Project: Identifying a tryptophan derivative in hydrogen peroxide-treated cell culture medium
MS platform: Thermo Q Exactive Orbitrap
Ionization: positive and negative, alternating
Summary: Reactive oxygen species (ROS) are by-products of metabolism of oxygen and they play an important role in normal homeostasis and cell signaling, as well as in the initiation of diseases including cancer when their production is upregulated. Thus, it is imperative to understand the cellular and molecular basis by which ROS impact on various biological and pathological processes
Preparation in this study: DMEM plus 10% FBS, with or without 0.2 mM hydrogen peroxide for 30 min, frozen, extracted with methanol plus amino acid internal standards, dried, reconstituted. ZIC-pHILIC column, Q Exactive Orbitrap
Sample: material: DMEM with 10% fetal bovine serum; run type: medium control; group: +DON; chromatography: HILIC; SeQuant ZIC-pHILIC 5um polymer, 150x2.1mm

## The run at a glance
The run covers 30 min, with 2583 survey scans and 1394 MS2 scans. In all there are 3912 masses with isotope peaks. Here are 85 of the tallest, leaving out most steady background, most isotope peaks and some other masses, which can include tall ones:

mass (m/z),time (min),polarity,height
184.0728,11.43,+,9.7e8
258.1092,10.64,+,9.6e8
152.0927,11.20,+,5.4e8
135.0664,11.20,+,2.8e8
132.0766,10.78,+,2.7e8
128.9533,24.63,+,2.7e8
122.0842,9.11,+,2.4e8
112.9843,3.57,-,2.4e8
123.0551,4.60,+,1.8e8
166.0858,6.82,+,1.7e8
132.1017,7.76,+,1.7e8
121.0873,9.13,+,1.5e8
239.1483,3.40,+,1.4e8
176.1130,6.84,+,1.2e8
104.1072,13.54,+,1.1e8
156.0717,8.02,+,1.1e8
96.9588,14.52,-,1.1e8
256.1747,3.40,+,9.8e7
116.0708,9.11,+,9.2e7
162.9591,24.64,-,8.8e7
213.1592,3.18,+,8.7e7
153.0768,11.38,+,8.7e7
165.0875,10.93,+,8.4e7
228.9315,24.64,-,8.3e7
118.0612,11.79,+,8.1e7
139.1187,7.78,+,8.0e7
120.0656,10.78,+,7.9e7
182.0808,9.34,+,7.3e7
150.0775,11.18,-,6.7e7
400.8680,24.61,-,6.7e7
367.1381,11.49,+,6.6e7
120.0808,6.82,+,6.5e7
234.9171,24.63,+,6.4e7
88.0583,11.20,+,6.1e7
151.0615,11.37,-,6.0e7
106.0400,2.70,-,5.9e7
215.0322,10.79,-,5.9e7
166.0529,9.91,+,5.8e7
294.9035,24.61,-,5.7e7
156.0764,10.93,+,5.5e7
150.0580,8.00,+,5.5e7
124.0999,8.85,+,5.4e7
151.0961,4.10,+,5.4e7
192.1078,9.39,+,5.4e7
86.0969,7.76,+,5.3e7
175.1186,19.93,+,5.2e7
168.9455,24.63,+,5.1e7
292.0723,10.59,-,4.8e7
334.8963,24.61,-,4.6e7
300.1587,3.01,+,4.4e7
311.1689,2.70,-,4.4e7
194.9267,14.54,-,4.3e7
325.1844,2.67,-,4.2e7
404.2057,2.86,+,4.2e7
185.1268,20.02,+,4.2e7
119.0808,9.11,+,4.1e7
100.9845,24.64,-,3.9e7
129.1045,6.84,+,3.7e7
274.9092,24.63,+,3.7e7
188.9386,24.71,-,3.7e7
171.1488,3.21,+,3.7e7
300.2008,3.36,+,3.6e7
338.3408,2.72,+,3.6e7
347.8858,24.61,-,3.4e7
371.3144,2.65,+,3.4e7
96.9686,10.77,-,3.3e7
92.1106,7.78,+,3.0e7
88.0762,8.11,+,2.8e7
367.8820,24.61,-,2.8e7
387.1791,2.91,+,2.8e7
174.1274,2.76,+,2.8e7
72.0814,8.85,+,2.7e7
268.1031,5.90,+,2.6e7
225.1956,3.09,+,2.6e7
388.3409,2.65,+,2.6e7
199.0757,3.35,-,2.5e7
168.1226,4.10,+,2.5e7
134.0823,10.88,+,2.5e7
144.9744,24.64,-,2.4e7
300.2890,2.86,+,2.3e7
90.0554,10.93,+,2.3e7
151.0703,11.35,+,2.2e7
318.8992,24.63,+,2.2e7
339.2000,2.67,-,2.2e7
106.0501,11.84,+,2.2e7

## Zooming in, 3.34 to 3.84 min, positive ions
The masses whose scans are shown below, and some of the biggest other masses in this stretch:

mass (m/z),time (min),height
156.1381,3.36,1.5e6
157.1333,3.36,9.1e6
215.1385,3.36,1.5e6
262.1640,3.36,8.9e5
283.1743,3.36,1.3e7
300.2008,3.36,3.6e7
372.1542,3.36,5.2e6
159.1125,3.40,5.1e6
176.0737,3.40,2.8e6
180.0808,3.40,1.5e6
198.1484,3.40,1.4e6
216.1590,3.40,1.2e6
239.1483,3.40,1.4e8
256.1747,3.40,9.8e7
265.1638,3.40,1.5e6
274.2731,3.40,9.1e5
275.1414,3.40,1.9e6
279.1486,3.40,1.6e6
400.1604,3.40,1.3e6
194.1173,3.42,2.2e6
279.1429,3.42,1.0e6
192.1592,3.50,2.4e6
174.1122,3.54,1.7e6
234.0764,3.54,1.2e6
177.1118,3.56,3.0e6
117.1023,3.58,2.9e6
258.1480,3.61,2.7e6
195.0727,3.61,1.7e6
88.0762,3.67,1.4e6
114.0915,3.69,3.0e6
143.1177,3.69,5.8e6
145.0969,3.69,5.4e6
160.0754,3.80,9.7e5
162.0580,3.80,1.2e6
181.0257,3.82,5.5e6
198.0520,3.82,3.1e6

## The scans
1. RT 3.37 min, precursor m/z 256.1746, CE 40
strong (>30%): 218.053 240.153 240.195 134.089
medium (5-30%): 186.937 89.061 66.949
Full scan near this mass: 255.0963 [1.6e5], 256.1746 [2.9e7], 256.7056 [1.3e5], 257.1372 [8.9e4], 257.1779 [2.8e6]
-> Tentative composition C10H26NO6+. This ion alone may not settle the call. Some main peaks are unassigned, so the spectrum may be mixed.

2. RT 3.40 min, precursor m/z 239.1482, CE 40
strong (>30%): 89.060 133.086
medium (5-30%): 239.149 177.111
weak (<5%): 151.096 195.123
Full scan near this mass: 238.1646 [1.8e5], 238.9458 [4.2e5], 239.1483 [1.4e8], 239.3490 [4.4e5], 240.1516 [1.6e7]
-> Composition C10H23O6+; not identified further. Likely class: Organooxygen compounds.

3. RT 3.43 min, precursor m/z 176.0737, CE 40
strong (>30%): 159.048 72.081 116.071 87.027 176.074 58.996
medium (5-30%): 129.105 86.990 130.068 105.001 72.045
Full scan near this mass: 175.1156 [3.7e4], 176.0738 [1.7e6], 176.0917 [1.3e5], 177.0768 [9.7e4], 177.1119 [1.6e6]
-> Ion C7H14NO2S+, likely [M+H]+ of C7H13NO2S; structure open. Likely class: Carboxylic acids and derivatives.
Chance of each structure for C7H13NO2S [M+H]+: 2-propyl-1,3-thiazolidine-4-carboxylic acid, CCCC1NC(C(=O)O)CS1 0.42; 2-propan-2-yl-1,3-thiazolidine-4-carboxylic acid, CC(C)C1NC(C(=O)O)CS1 0.15; not listed 0.43

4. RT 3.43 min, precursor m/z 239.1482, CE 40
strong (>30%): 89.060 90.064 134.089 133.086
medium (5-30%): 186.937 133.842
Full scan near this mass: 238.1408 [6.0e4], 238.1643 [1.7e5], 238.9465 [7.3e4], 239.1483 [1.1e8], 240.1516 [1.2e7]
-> Tentatively pentaethylene glycol, OCCOCCOCCOCCOCCO (C10H22O6, [M+H]+).
Chance of each structure for C10H22O6 [M+H]+: pentaethylene glycol, OCCOCCOCCOCCOCCO 0.66; not listed 0.34

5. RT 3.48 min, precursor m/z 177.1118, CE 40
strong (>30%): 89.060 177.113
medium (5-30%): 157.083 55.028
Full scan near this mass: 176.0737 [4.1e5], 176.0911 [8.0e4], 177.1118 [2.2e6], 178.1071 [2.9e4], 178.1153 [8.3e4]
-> Composition C8H17O4+; not identified further.

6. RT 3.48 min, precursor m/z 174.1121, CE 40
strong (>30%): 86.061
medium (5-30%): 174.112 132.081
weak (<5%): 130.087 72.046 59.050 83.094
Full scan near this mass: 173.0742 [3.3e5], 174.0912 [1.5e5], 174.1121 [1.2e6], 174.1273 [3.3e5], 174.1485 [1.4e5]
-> Ion C8H16NO3+, likely [M+H]+ of C8H15NO3; structure open.

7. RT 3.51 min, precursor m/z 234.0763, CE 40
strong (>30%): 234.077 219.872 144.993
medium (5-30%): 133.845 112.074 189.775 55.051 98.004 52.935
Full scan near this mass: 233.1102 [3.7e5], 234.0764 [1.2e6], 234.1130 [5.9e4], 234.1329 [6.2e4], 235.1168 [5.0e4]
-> Tentative composition C7H17NNaO4S+. This scan alone may not settle the call.

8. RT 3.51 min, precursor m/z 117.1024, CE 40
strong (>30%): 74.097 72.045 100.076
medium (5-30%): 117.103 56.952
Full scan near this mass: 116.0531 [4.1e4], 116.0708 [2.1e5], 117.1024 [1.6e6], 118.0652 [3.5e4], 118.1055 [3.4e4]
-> Precursor loses NH3 to 100.076, HNCO to 74.097, C2H7N to 72.045. Likely 1,1-diethylurea, CCN(CC)C(N)=O (C5H12N2O, [M+H]+). Likely class: Organic carbonic acids and derivatives.
Chance of each structure for C5H12N2O [M+H]+: 1,1-diethylurea, CCN(CC)C(N)=O 0.75; not listed 0.25

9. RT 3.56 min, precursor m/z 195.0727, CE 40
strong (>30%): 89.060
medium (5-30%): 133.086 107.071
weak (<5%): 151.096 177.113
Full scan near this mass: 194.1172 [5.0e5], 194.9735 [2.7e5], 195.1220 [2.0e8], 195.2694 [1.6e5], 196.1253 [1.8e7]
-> No formula scored well. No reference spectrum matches. The spectrum may be mixed.

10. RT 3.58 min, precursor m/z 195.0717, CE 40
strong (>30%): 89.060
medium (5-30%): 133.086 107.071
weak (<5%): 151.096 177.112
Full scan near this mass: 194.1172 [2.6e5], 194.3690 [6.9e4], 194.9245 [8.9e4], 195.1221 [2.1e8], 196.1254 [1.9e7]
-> No formula scored well. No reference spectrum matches. The spectrum may be mixed.

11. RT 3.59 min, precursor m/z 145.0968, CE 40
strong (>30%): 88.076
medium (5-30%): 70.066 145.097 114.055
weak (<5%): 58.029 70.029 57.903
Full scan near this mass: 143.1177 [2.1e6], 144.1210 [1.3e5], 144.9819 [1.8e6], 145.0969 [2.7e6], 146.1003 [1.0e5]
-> Composition C6H13N2O2+; not identified further.

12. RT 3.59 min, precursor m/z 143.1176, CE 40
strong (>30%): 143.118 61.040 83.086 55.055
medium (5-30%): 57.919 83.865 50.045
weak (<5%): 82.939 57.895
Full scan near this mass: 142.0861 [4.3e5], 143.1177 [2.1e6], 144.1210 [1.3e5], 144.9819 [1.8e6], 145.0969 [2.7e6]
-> Ion C7H15N2O+, likely [M+H]+ of C7H14N2O; structure open.
Chance of each structure for C7H14N2O [M+H]+: cyclohexylurea, NC(=O)NC1CCCCC1 0.23; N-cyclohexyl-N-methylnitrous amide, CN(N=O)C1CCCCC1 0.05; N-(cyclohexylamino)formamide, O=CNNC1CCCCC1 0.03; not listed 0.69

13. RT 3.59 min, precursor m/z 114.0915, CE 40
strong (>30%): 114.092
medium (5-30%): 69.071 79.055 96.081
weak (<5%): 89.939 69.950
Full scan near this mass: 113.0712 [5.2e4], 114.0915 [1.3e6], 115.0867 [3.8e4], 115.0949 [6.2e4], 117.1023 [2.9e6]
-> Precursor loses H2O to 96.081, H2O + NH3 to 79.055, CH3NO to 69.071. Ion C6H12NO+, likely [M+H]+ of C6H11NO; structure open.
Chance of each structure: Caprolactam, OC1=NCCCCC1 as [M+H]+ 0.32; Cyclohexanone oxime, ON=C1CCCCC1 as [M+H]+ 0.07; Aminocaproic acid, NCCCCCC(=O)O as [M+H-H2O]+ 0.04; not listed 0.57

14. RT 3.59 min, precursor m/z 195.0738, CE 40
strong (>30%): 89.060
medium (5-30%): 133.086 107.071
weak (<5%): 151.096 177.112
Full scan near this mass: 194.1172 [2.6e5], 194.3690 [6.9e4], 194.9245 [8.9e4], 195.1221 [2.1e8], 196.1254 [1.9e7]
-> No formula scored well. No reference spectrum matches. The spectrum may be mixed.

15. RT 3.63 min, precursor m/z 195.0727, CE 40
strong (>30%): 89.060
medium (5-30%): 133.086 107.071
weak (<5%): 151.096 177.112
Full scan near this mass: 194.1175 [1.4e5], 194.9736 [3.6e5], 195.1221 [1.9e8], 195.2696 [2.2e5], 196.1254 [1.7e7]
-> No formula scored well. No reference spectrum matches. The spectrum may be mixed.

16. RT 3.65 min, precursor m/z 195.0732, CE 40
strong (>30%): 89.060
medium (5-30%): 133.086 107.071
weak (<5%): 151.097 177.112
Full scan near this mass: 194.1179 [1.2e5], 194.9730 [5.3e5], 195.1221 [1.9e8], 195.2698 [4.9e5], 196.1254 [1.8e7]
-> No formula scored well. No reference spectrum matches. The spectrum may be mixed.

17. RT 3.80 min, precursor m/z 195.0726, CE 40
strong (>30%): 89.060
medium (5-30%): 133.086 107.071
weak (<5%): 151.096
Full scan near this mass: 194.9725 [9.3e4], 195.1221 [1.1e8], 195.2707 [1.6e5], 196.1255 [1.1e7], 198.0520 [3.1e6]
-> No formula scored well. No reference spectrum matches. The spectrum may be mixed.

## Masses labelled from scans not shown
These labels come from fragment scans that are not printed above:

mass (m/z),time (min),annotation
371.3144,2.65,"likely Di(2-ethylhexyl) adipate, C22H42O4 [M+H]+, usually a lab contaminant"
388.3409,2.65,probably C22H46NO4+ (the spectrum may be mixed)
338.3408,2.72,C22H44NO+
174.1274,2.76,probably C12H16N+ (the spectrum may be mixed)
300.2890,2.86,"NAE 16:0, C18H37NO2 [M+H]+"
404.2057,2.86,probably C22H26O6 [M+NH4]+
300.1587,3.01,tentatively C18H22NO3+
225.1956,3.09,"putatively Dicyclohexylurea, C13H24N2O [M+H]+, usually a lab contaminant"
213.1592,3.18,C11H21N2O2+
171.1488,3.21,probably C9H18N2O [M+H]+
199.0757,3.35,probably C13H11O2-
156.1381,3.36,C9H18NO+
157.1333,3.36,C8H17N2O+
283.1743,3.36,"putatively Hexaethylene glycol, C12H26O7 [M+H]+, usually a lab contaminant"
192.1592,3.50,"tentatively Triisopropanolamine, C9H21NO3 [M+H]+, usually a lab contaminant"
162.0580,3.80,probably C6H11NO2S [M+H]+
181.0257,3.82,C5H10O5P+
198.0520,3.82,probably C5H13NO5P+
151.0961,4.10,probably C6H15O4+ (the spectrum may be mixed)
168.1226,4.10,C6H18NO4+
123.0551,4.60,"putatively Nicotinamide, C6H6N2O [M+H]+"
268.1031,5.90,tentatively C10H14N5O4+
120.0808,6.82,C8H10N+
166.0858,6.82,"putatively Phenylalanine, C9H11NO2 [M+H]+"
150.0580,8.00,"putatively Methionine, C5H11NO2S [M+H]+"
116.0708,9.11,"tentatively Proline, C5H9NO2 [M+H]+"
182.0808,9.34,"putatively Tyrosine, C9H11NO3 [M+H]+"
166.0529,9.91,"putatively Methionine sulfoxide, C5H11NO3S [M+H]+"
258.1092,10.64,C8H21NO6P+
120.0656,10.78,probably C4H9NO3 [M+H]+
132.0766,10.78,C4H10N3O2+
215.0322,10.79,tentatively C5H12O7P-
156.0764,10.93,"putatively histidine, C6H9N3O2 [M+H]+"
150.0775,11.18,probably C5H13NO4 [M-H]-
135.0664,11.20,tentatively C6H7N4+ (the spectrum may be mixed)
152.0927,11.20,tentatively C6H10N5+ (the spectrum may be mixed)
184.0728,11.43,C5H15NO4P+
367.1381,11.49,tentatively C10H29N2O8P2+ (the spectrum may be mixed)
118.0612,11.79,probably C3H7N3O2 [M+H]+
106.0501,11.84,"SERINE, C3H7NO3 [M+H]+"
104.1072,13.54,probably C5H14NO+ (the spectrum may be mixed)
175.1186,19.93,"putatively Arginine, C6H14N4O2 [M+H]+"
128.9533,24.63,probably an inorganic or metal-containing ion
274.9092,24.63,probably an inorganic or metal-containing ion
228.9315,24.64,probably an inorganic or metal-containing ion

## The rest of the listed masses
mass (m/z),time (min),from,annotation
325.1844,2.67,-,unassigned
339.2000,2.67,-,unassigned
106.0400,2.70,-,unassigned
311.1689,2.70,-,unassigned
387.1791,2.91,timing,probably [M+H]+ of the molecule that gives 404.2057 (C22H26O6)
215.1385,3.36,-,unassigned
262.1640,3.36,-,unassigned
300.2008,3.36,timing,"probably [M+NH4]+ of the molecule that gives 283.1743 (putatively Hexaethylene glycol), usually a lab contaminant"
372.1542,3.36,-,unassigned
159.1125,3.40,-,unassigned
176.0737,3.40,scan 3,probably C7H13NO2S [M+H]+
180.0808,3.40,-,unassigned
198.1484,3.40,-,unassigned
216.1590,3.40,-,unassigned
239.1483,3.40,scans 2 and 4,"tentatively pentaethylene glycol, C10H22O6 [M+H]+, usually a lab contaminant"
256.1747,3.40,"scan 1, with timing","probably [M+NH4]+ of the molecule that gives 239.1483 (tentatively pentaethylene glycol), usually a lab contaminant"
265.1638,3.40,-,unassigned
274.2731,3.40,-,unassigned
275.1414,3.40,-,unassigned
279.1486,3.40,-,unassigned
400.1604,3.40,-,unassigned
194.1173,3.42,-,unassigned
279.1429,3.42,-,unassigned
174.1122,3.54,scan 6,probably C8H15NO3 [M+H]+
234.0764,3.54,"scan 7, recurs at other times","tentatively C7H17NNaO4S+ (perhaps background, or a peak's tail)"
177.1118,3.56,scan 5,C8H17O4+
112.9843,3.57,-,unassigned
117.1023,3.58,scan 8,"likely 1,1-diethylurea, C5H12N2O [M+H]+, usually a lab contaminant"
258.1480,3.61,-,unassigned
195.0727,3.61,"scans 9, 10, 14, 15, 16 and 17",unassigned
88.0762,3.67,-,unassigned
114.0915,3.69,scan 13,probably C6H11NO [M+H]+
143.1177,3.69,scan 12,probably C7H14N2O [M+H]+
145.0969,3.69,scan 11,C6H13N2O2+
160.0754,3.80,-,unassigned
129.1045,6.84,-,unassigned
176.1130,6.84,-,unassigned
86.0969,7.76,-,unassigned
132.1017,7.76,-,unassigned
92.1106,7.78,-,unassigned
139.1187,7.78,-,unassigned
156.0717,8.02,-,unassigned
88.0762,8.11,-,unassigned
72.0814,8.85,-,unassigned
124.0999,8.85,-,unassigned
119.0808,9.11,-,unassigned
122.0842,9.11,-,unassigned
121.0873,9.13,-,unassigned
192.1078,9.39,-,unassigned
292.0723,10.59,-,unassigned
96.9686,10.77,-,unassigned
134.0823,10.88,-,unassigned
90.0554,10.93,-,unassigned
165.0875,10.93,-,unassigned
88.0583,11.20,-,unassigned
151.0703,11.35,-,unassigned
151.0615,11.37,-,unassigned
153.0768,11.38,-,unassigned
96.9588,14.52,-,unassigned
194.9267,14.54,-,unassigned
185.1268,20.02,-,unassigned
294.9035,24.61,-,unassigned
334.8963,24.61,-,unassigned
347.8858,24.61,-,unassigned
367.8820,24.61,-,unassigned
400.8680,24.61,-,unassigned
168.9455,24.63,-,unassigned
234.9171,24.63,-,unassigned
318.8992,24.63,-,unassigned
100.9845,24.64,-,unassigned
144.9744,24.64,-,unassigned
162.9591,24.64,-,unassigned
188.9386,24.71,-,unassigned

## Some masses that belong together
- At 2.86 min, 2 masses probably come from one molecule, C22H26O6: 404.2057 [M+NH4]+ and 387.1791 [M+H]+.
- At 3.36 min, 2 masses probably come from one molecule, putatively Hexaethylene glycol (C12H26O7), usually a lab contaminant: 283.1743 [M+H]+ and 300.2008 [M+NH4]+.
- At 3.40 min, 2 masses probably come from one molecule, tentatively pentaethylene glycol (C10H22O6), usually a lab contaminant: 239.1483 [M+H]+ and 256.1747 [M+NH4]+.